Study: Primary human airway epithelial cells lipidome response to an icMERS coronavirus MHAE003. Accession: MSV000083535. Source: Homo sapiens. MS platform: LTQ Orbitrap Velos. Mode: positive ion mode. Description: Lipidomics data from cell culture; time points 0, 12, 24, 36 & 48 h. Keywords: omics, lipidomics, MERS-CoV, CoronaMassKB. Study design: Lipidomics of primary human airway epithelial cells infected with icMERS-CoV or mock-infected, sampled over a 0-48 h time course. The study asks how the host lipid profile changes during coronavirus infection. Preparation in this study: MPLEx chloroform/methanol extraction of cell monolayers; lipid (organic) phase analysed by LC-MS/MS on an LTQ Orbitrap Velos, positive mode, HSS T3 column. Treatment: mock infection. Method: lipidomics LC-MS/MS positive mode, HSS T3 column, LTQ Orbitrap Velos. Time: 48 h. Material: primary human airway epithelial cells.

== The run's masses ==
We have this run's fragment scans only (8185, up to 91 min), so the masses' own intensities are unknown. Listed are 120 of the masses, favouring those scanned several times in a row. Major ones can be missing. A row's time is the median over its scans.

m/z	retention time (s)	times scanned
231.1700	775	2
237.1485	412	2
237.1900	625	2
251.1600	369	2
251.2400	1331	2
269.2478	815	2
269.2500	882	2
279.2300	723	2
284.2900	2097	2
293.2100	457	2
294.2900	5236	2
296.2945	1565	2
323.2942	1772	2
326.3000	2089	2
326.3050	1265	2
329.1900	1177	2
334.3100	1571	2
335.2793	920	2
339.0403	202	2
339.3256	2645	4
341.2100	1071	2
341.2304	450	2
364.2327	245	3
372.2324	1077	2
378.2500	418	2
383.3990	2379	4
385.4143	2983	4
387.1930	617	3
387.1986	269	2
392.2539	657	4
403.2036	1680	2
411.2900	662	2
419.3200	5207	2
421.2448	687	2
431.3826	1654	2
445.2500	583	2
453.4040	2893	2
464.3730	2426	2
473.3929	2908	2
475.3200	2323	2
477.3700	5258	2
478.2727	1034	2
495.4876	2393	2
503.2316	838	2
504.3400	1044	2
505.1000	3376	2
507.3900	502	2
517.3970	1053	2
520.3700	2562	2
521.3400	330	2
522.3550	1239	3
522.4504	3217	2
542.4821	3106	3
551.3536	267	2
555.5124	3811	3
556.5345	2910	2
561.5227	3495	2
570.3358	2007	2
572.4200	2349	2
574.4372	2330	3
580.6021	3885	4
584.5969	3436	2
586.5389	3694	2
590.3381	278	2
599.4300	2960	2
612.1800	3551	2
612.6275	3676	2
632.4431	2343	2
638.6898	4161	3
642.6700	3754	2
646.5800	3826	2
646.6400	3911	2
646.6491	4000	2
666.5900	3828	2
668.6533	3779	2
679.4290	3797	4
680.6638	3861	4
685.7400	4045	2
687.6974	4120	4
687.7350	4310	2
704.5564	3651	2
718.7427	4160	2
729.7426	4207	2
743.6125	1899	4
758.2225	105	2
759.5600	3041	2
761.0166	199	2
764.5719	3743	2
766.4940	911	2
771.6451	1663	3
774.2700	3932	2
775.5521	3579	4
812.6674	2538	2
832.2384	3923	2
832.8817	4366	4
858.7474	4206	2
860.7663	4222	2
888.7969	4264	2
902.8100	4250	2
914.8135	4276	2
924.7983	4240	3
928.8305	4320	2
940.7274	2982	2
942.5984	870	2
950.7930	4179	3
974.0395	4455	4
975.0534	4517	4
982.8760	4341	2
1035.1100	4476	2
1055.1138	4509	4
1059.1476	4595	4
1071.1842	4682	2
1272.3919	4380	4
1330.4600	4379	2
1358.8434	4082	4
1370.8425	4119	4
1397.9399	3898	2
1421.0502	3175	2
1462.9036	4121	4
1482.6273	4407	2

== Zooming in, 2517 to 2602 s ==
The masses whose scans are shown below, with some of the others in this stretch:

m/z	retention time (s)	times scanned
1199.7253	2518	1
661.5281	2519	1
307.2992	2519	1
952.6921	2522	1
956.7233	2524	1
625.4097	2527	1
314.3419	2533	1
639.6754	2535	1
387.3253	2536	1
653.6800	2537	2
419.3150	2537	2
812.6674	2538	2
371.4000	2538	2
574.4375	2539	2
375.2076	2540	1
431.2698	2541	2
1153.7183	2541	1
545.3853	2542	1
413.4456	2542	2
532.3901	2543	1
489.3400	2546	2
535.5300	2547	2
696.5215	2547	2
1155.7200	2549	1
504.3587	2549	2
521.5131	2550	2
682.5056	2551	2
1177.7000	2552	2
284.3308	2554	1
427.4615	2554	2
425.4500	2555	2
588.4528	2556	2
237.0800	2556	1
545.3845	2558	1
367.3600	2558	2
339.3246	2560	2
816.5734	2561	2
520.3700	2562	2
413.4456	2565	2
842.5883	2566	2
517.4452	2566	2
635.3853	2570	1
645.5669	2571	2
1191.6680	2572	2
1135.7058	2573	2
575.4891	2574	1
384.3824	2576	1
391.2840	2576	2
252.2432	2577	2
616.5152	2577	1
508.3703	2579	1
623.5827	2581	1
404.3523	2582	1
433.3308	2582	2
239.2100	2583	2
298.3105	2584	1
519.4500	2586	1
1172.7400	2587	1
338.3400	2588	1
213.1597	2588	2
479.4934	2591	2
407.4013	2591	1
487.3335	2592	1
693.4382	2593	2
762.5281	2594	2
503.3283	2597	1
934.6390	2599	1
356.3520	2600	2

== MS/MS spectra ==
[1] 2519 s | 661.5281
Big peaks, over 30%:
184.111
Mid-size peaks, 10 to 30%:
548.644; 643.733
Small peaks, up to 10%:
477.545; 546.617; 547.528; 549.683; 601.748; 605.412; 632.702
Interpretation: Probably SM 31:1;O2, C36H73N2O6P, as [M+H]+. This scan alone may not settle the call. Estimated probability 0.78.
Peak assignments:
184.111: C13H14N+

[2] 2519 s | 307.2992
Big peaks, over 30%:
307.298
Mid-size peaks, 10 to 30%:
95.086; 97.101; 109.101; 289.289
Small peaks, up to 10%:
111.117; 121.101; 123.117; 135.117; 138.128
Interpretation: The ion is C21H39O+. Estimated probability 1.00.
Peak assignments:
307.298: C21H39O+ precursor
289.289: C21H37+ loss of H2O
135.117: C10H15+
123.117: C9H15+
121.101: C9H13+
111.117: C8H15+
109.101: C8H13+
97.101: C7H13+
95.086: C7H11+

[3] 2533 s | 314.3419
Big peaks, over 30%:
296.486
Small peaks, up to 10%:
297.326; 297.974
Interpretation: Ion formula probably C20H44NO+. This scan alone may not settle the call.

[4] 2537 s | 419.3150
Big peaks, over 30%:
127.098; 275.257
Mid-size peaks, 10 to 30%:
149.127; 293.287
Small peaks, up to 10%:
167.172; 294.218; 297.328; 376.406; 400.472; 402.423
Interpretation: [M+H]+ of C26H42O4; a weak lead is Diisononyl phthalate, CC(C)CCCCCCOC(=O)c1ccccc1C(=O)OCCCCCCC(C)C or something close to it. This scan alone may not settle the call. Estimated probability 0.58.
Peak assignments:
275.257: C16H35O3+

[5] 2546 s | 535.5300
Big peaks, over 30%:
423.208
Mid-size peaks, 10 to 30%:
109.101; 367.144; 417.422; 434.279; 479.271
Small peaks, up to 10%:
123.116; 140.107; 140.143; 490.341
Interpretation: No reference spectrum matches. No confident formula. Small ions: 140.143 C9H18N+, 123.116 C9H15+, 109.101 C8H13+.

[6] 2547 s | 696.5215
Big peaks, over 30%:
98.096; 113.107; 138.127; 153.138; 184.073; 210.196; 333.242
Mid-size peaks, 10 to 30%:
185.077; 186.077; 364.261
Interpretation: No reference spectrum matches. No confident formula. Small ions: 153.138 C9H17N2+, 138.127 C9H16N+, 113.107 C6H13N2+, 98.096 C6H12N+.

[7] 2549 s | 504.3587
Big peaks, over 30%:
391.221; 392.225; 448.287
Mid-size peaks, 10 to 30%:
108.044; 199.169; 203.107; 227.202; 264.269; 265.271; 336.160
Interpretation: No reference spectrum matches. No confident formula.

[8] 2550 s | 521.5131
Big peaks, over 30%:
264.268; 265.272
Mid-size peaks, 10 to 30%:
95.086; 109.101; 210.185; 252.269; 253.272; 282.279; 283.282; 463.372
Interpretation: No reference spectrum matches. No confident formula. Small ions: 109.101 C8H13+, 95.086 C7H11+.

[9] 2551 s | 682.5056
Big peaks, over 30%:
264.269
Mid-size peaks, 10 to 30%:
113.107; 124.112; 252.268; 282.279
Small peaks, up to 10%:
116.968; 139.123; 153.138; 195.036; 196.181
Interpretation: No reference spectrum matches. No confident formula. Small ions: 124.112 C8H14N+, 113.107 C6H13N2+.

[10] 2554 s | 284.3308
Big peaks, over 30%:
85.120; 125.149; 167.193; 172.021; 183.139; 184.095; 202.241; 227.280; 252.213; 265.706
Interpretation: Ion formula probably C19H42N+. Some main peaks are unassigned, so the spectrum may be mixed.

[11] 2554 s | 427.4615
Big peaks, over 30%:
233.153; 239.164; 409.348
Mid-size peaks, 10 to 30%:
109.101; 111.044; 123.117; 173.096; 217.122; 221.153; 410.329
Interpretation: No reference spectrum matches. No confident formula. Small ions: 123.117 C9H15+, 109.101 C8H13+.

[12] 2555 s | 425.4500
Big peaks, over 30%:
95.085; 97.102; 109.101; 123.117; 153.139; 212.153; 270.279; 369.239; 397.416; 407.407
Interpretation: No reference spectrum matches. No confident formula. Small ions: 153.139 C9H17N2+, 123.117 C9H15+, 109.101 C8H13+, 97.102 C7H13+, 95.085 C7H11+.

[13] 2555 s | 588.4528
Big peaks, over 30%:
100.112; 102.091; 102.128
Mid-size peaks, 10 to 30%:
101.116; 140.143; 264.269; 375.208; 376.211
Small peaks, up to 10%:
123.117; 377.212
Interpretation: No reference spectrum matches. No confident formula. Small ions: 140.143 C9H18N+, 123.117 C9H15+, 102.128 C6H16N+, 100.112 C6H14N+.

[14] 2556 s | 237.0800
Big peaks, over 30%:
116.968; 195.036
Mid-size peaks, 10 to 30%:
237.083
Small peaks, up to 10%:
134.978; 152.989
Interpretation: Likely inorganic or metal-containing ion. Estimated probability 0.93.

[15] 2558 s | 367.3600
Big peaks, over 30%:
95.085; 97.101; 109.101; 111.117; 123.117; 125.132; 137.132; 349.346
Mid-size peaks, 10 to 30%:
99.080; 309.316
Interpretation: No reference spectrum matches. No confident formula. Small ions: 137.132 C10H17+, 125.132 C9H17+, 123.117 C9H15+, 111.117 C8H15+, 109.101 C8H13+, 97.101 C7H13+, 95.085 C7H11+.

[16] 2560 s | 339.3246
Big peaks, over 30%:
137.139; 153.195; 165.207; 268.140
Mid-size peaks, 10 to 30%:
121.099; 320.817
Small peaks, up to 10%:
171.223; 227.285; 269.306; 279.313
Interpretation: Ion formula probably C22H43O2+. This scan alone may not settle the call. Some main peaks are unassigned, so the spectrum may be mixed.

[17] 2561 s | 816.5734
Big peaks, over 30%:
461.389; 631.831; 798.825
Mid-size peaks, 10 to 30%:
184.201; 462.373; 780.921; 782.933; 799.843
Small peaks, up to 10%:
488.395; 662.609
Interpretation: Ion formula probably C44H83NO10P+. This scan alone may not settle the call. Some main peaks are unassigned, so the spectrum may be mixed.

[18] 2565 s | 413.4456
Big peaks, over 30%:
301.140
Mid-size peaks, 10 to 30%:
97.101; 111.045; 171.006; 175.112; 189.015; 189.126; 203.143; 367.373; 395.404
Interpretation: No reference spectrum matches. No confident formula. Small ions: 111.045 C6H7O2+, 97.101 C7H13+.

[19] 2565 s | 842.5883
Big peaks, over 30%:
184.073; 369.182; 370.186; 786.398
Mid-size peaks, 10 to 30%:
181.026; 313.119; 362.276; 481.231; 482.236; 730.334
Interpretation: Ion formula probably C46H85NO10P+. This scan alone may not settle the call. Estimated probability 0.76.
Peak assignments:
370.186: C18H28NO7+
369.182: C19H30O5P+
313.119: C15H22O5P+
184.073: C5H15NO4P+
181.026: C5H10O5P+

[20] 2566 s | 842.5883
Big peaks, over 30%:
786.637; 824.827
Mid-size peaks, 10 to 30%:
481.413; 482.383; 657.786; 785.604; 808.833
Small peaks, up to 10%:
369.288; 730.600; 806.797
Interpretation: Ion formula probably C46H85NO10P+. This scan alone may not settle the call. Some main peaks are unassigned, so the spectrum may be mixed.

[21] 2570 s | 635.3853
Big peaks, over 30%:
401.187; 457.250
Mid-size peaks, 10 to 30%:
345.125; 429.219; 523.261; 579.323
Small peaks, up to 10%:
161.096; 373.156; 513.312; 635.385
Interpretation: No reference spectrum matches. Tentative formulas, best first: C39H56O5P+ 0.17. Losses from the precursor: C4H8 to 579.323.

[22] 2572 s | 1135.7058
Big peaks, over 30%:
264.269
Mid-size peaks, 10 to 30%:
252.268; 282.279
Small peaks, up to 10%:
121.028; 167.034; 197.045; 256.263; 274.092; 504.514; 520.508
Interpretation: [M+H-H2O]+ of C57H104N2O21; a weak lead is GM3 d18:1/16:0, CCCCCCCCCCCCCC=CC(O)C(COC1OC(CO)C(OC2OC(CO)C(O)C(OC3(C(=O)O)CC(O)C(NC(C)=O)C(C(O)C(O)CO)O3)C2O)C(O)C1O)NC(=O)CCCCCCCCCCCCCCC or something close to it. Estimated probability 0.51.
Peak assignments:
504.514: C34H66NO+
282.279: C18H36NO+
274.092: C11H16NO7+
264.269: C18H34N+
252.268: C17H34N+
167.034: C8H7O4+
121.028: C7H5O2+
Chance of each structure for C57H104N2O21 [M+H-H2O]+:
GM3 d18:1/16:0, CCCCCCCCCCCCCC=CC(O)C(COC1OC(CO)C(OC2OC(CO)C(O)C(OC3(C(=O)O)CC(O)C(NC(C)=O)C(C(O)C(O)CO)O3)C2O)C(O)C1O)NC(=O)CCCCCCCCCCCCCCC: 0.30
none of these: 0.70

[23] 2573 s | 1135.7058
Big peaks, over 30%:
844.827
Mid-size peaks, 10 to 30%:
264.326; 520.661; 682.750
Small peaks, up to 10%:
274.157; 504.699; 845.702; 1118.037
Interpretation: Ion formula probably C57H103N2O20+. This scan alone may not settle the call. Some main peaks are unassigned, so the spectrum may be mixed.

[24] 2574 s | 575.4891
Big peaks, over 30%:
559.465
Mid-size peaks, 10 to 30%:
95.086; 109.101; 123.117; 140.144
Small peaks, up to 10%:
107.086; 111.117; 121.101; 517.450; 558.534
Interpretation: Ion formula probably C34H63N4O3+. This scan alone may not settle the call. Some main peaks are unassigned, so the spectrum may be mixed.

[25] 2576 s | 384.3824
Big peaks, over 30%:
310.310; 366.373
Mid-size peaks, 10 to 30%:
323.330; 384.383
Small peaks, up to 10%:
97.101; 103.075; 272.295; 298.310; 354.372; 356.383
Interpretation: A weak lead: NAE 22:0, C24H49NO2, [M+H]+. Estimated probability 0.52.
Peak assignments:
384.383: C24H50NO2+ precursor
366.373: C24H48NO+ loss of H2O
323.330: C22H43O+ loss of C2H7NO
310.310: C20H40NO+ loss of C4H10O
103.075: C5H11O2+

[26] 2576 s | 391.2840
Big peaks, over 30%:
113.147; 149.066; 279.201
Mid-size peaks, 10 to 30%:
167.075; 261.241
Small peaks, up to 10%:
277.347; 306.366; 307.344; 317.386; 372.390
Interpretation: Ion formula probably C24H39O4+. Some main peaks are unassigned, so the spectrum may be mixed.

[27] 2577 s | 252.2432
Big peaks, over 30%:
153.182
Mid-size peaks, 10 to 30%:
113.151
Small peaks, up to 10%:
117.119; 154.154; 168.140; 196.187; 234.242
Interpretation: The ion is C15H30N3+. This scan alone may not settle the call. Some main peaks are unassigned, so the spectrum may be mixed.

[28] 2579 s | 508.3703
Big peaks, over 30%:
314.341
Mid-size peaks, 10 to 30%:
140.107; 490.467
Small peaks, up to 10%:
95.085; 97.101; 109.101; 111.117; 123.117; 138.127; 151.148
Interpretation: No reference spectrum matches. No confident formula. Small ions: 138.127 C9H16N+, 123.117 C9H15+, 109.101 C8H13+.

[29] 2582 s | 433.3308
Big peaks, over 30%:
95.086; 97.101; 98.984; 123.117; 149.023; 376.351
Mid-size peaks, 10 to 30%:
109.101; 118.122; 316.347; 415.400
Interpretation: Ion formula probably C27H45O4+. Estimated probability 0.57.
Peak assignments:
149.023: C8H5O3+
123.117: C9H15+
109.101: C8H13+
97.101: C7H13+
95.086: C7H11+

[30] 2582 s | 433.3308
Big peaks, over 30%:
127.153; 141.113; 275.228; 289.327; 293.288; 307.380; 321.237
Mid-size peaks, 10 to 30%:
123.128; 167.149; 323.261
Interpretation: Ion formula probably C27H45O4+. This scan alone may not settle the call. Some main peaks are unassigned, so the spectrum may be mixed.

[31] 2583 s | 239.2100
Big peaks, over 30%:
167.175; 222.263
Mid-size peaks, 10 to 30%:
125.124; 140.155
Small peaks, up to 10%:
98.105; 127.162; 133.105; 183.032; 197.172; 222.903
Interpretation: The ion is C14H27N2O+. This scan alone may not settle the call. Some main peaks are unassigned, so the spectrum may be mixed.

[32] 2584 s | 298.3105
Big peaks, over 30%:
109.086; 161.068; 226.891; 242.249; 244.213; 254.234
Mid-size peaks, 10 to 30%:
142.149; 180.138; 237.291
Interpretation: Ion formula probably C19H40NO+. Some main peaks are unassigned, so the spectrum may be mixed.

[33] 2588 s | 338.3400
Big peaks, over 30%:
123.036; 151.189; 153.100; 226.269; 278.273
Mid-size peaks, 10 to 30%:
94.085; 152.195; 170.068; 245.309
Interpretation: Ion formula probably C22H44NO+. This scan alone may not settle the call. Some main peaks are unassigned, so the spectrum may be mixed.

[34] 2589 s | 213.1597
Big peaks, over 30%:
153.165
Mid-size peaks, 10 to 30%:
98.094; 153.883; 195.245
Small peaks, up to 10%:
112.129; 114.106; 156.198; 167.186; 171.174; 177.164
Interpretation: The ion is C11H21N2O2+. This scan alone may not settle the call.

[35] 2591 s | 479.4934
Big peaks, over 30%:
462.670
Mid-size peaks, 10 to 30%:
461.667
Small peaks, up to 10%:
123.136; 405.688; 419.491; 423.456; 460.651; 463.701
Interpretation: The ion is C31H63N2O+. This scan alone may not settle the call. Some main peaks are unassigned, so the spectrum may be mixed.

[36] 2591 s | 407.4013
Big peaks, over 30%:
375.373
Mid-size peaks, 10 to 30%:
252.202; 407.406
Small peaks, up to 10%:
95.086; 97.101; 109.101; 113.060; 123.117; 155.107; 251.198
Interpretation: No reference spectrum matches. No confident formula. Small ions: 123.117 C9H15+, 109.101 C8H13+, 95.086 C7H11+.

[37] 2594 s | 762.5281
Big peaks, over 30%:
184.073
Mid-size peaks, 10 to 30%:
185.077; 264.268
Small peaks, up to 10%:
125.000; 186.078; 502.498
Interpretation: Likely formula C40H76NO10P ([M+H]+, ion C40H77NO10P+). Estimated probability 0.95.
Peak assignments:
502.498: C34H64NO+
264.268: C18H34N+
184.073: C5H15NO4P+

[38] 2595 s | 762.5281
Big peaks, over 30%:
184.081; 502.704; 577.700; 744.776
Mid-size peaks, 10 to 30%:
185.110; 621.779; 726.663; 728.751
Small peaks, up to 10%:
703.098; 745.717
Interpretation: The ion is C40H77NO10P+. This scan alone may not settle the call. Some main peaks are unassigned, so the spectrum may be mixed.

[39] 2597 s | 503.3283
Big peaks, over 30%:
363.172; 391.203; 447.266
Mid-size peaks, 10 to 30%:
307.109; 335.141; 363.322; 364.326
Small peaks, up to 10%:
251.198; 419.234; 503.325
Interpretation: Tentatively bis(2,4-ditert-butylphenyl) ethyl phosphate, CCOP(=O)(Oc1ccc(C(C)(C)C)cc1C(C)(C)C)Oc1ccc(C(C)(C)C)cc1C(C)(C)C (C30H47O4P, [M+H]+). Estimated probability 0.64.
Peak assignments:
503.325: C30H48O4P+ precursor
447.266: C26H40O4P+ loss of C4H8
419.234: C24H36O4P+ loss of C6H12
391.203: C22H32O4P+
363.172: C20H28O4P+
335.141: C18H24O4P+
307.109: C16H20O4P+
Chance of each structure for C30H47O4P [M+H]+:
bis(2,4-ditert-butylphenyl) ethyl phosphate, CCOP(=O)(Oc1ccc(C(C)(C)C)cc1C(C)(C)C)Oc1ccc(C(C)(C)C)cc1C(C)(C)C: 0.64
none of these: 0.36

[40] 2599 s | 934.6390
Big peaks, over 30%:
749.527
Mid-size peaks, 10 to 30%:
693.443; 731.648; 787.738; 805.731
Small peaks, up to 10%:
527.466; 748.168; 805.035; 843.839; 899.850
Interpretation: Ion formula probably C56H88NO10+. This scan alone may not settle the call. Estimated probability 0.80.
Peak assignments:
749.527: C46H71NO7+•
731.648: C54H83+
693.443: C38H63NO10+•
527.466: C32H63O5+

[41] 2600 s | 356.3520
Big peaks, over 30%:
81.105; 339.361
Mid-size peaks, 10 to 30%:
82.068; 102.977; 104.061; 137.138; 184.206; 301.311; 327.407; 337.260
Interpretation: Ion formula probably C22H46NO2+. Some main peaks are unassigned, so the spectrum may be mixed.

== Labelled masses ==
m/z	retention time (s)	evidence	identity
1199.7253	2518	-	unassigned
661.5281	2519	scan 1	likely SM 31:1;O2, C36H73N2O6P [M+H]+
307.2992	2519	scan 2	C21H39O+
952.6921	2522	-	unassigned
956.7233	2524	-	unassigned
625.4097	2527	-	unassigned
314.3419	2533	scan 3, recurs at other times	tentatively C20H44NO+ (perhaps background, or a peak's tail)
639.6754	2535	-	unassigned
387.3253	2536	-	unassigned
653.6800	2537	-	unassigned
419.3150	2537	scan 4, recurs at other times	tentatively Diisononyl phthalate or an isomer, C26H42O4 [M+H]+, usually a lab contaminant (perhaps background, or a peak's tail)
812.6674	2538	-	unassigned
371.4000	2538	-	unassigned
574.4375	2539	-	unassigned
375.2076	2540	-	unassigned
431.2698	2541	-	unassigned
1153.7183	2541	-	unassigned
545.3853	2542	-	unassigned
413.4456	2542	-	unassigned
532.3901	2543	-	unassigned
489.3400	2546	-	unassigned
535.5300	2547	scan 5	unassigned
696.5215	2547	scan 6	unassigned
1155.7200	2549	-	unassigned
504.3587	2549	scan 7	unassigned
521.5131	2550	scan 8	unassigned
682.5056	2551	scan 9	unassigned
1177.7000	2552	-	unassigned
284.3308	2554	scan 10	tentatively C19H42N+ (the spectrum may be mixed)
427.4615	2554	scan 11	unassigned
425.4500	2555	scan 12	unassigned
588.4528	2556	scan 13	unassigned
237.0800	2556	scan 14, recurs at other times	probably an inorganic or metal-containing ion (perhaps background, or a peak's tail)
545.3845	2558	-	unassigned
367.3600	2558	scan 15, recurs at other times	unassigned (perhaps background, or a peak's tail)
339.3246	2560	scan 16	tentatively C22H43O2+ (the spectrum may be mixed)
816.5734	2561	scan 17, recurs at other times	tentatively C44H83NO10P+ (the spectrum may be mixed) (perhaps background, or a peak's tail)
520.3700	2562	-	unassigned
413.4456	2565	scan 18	unassigned
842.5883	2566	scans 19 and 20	tentatively C46H85NO10P+
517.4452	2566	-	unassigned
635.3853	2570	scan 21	unassigned
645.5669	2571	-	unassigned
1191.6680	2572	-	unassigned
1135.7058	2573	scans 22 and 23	tentatively GM3 d18:1/16:0 or an isomer, C57H104N2O21 [M+H-H2O]+
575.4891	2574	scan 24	tentatively C34H63N4O3+ (the spectrum may be mixed)
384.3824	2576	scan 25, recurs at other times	tentatively NAE 22:0, C24H49NO2 [M+H]+ (perhaps background, or a peak's tail)
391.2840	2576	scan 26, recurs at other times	tentatively C24H39O4+ (the spectrum may be mixed) (perhaps background, or a peak's tail)
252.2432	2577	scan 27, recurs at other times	probably C15H30N3+ (the spectrum may be mixed) (perhaps background, or a peak's tail)
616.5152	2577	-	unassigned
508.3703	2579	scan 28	unassigned
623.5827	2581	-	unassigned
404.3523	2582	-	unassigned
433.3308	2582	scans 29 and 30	tentatively C27H45O4+
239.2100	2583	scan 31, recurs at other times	probably C14H27N2O+ (the spectrum may be mixed) (perhaps background, or a peak's tail)
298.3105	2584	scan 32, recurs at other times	tentatively C19H40NO+ (the spectrum may be mixed) (perhaps background, or a peak's tail)
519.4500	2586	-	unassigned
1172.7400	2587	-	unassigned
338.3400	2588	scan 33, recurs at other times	tentatively C22H44NO+ (the spectrum may be mixed) (perhaps background, or a peak's tail)
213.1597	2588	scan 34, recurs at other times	probably C11H21N2O2+ (perhaps background, or a peak's tail)
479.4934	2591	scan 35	probably C31H63N2O+ (the spectrum may be mixed)
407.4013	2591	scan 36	unassigned
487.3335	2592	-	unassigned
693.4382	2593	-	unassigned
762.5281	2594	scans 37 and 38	probably C40H76NO10P [M+H]+
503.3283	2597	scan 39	tentatively bis(2,4-ditert-butylphenyl) ethyl phosphate, C30H47O4P [M+H]+, usually a lab contaminant
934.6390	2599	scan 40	tentatively C56H88NO10+
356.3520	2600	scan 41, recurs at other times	tentatively C22H46NO2+ (the spectrum may be mixed) (perhaps background, or a peak's tail)